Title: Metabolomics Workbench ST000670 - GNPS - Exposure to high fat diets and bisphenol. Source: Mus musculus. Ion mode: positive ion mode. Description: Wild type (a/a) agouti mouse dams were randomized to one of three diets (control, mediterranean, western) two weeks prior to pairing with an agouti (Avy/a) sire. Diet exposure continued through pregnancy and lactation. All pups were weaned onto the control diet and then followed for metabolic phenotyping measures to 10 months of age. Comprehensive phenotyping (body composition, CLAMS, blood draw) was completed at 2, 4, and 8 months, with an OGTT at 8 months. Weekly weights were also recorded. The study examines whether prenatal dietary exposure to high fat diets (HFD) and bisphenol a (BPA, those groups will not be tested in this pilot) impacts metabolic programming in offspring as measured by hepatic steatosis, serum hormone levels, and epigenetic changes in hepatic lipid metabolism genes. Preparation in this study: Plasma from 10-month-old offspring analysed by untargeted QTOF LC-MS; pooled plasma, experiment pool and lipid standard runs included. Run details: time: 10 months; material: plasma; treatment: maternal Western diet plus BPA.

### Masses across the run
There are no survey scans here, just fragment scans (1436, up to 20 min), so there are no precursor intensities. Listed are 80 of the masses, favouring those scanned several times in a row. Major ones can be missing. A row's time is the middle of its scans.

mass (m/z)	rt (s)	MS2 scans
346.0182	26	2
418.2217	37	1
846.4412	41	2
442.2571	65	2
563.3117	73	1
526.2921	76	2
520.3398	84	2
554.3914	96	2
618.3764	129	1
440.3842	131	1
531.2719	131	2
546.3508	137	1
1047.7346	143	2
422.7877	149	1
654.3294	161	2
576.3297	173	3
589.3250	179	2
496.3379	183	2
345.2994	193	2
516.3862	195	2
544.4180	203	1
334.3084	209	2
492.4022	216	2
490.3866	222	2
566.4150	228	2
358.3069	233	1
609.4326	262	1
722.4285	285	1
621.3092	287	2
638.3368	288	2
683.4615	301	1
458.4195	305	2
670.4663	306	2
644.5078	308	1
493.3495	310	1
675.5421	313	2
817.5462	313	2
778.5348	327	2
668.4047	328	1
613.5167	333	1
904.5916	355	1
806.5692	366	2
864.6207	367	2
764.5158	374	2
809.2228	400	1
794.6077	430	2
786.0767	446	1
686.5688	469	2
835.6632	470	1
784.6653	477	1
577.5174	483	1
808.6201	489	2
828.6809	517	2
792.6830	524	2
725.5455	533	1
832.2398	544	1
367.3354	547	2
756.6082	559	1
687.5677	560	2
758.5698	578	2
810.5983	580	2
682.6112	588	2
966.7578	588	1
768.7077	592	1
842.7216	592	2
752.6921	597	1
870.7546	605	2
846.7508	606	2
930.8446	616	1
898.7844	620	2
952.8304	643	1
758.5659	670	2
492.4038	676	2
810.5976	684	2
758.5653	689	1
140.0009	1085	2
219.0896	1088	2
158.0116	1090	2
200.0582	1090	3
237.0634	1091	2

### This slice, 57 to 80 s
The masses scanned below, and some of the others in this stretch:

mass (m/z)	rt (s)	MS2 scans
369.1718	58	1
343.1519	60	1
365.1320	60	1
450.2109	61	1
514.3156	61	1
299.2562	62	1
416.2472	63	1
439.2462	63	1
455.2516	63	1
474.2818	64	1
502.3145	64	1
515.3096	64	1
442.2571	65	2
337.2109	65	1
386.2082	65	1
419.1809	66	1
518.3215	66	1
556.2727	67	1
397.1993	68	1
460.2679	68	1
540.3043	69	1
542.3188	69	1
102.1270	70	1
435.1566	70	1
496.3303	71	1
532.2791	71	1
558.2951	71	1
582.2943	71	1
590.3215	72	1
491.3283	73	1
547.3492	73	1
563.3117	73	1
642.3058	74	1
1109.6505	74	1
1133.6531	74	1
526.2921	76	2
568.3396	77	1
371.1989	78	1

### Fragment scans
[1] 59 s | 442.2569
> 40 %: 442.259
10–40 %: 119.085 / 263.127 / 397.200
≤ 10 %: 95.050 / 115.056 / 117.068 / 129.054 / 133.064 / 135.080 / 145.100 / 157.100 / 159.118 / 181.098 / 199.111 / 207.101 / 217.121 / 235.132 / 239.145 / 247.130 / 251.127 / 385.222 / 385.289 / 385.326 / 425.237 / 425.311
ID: Mass differences fit C2H7N to 397.200. Fragment formulas: 397.200 C24H29O5+, 119.085 C9H11+. Best ion formula, uncertain: C26H36NO5+.

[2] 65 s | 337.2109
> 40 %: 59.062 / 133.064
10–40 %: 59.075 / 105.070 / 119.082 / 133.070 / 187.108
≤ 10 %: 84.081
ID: Small ions: 119.082 C4H11N2O2+, 105.070 C8H9+. No confident formula. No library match.

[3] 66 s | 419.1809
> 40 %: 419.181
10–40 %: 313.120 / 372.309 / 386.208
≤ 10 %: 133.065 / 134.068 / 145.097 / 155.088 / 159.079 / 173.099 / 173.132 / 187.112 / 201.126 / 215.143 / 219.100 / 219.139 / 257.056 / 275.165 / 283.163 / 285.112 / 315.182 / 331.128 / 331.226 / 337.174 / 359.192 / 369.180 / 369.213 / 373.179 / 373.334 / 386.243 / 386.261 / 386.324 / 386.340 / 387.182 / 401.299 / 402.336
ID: Small ions: 173.132 C13H17+, 145.097 C6H13N2O2+. No confident formula. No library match.

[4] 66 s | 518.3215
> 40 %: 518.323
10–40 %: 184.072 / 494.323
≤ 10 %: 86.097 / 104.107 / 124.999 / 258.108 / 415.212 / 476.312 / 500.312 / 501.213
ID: Assigned product ions: 500.312 C26H47NO6P+, 476.312 C24H47NO6P+, 184.072 C5H15NO4P+, 104.107 C5H14NO+. [M+H]+ of LPC 18:3, C26H48NO7P (rule-based lipid annotation). The chain is known only by its carbons and double bonds.

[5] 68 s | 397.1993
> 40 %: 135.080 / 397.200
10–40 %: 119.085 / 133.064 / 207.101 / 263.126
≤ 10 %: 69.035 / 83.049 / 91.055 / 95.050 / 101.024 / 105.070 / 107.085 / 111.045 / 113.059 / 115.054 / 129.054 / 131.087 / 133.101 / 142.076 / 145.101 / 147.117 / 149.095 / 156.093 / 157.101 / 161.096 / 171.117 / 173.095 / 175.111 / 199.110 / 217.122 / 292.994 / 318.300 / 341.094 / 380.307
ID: Fragment formulas: 263.126 C15H19O4+, 207.101 C12H15O3+, 135.080 C9H11O+, 119.085 C9H11+. Best ion formula, uncertain: C24H29O5+.
Candidates for C24H30O6 [M+H-H2O]+, with the chance of each: 10% Dimethyldibenzylidene sorbitol, Cc1ccc(C2OC3COC(c4ccc(C)c(C)c4)OC3C(C(O)CO)O2)cc1C; 3% Cc1cc(C)cc(C2OC3COC(c4cc(C)cc(C)c4)OC3C(C(O)CO)O2)c1; 87% not listed

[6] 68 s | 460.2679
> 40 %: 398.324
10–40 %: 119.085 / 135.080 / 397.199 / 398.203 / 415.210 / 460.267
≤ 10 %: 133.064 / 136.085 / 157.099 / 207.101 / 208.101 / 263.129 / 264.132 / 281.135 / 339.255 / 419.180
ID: Mass differences fit C2H7N to 415.210. Small ions: 119.085 C9H11+. No confident formula. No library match.

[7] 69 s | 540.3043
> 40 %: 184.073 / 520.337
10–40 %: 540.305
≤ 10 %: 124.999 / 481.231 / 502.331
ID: Elutes with scan 4, and together they fit one molecule, C26H48NO7P, as [M+H]+ there and [M+Na]+ here. That would make the ion C26H48NNaO7P+.

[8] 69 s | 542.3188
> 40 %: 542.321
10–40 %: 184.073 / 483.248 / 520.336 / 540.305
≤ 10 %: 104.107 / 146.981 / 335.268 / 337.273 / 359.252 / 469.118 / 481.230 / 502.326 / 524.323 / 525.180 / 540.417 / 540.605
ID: Peaks explained: 483.248 C23H41NaO7P+, 337.273 C21H37O3+, 146.981 C2H5NaO4P+. Composition C26H50NNaO7P+; not identified further.

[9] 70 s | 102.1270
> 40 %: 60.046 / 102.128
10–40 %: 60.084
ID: Best ion formula, uncertain: C6H16N+. Much of the strong signal is not assigned to this ion.

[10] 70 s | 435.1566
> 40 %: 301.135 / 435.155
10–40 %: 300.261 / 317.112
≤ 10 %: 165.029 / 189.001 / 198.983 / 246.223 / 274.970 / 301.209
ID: Best ion formula, uncertain: C24H28KO5+. This ion alone may not settle the call.

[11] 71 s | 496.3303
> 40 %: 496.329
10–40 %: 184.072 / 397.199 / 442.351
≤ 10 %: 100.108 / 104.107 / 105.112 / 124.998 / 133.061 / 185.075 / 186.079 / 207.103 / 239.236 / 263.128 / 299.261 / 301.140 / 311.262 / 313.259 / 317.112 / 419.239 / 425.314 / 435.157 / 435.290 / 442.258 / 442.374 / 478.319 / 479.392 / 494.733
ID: Mass differences fit H2O to 478.319. Small ions: 104.107 C5H14NO+. Commonly read as 104.107 (choline), though other structures fit. No confident formula. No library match.

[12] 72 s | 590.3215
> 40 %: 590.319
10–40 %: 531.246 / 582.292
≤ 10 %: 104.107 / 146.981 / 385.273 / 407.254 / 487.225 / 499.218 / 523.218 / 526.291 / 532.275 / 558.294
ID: Mass differences fit CH4O to 558.294, C3H9N to 531.246. Peaks explained: 558.294 C29H46NNaO6P+, 531.246 C27H41NaO7P+. Tentatively the lipid LPC 22:6 (C30H50NO7P, [M+Na]+).

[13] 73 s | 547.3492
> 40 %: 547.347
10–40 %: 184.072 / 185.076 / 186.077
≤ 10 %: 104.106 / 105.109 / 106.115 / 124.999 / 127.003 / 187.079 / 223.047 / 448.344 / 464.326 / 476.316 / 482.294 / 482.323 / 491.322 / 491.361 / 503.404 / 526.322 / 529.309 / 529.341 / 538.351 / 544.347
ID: Small ions: 127.003 C5H3O4+, 104.106 C5H14NO+. No confident formula. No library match.

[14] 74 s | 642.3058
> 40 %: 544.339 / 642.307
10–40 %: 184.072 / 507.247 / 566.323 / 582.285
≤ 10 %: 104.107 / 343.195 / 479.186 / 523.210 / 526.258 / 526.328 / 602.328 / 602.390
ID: Mass differences fit C2H4O2 to 582.285. Best ion formula, uncertain: C38H44NO8+. This ion alone may not settle the call.

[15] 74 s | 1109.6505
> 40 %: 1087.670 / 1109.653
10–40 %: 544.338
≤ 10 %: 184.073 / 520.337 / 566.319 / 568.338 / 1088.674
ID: Composition C56H100N2NaO14P2+; not identified further. This ion alone may not settle the call. Much of the strong signal is not assigned to this ion.

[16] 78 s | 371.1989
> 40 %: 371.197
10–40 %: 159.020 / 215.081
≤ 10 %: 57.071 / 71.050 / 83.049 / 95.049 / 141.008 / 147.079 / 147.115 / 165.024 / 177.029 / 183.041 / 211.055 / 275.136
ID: Likely metal adduct ion.

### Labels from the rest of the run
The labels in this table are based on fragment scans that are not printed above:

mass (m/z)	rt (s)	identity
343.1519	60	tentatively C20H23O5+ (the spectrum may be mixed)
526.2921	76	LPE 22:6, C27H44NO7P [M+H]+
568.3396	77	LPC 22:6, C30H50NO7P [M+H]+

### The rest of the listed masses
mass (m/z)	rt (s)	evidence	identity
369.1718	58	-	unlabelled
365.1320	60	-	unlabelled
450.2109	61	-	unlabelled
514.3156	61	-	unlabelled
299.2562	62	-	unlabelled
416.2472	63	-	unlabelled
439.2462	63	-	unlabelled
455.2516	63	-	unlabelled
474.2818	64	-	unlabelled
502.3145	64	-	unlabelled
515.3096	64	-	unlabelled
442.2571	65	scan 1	tentatively C26H36NO5+
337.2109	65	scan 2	unlabelled
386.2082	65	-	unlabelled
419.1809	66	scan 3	unlabelled
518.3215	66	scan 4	LPC 18:3, C26H48NO7P [M+H]+
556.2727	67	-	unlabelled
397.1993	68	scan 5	tentatively C24H29O5+
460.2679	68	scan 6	unlabelled
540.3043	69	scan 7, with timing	probably [M+Na]+ of the molecule that gives 518.3215 (LPC 18:3)
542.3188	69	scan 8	probably C26H50NNaO7P+
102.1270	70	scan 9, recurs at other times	tentatively C6H16N+ (the spectrum may be mixed) (perhaps background, or a peak's tail)
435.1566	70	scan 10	tentatively C24H28KO5+
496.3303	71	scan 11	unlabelled
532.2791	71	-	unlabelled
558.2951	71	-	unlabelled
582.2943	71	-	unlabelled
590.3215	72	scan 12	tentatively LPC 22:6, C30H50NO7P [M+Na]+
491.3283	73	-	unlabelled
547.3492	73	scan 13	unlabelled
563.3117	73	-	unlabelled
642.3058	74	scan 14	tentatively C38H44NO8+
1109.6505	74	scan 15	probably C56H100N2NaO14P2+ (the spectrum may be mixed)
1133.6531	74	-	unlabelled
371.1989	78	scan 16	probably a metal adduct ion

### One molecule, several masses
- At 66 s, 2 masses probably come from one molecule, LPC 18:3 (C26H48NO7P): 518.3215 [M+H]+ and 540.3043 [M+Na]+.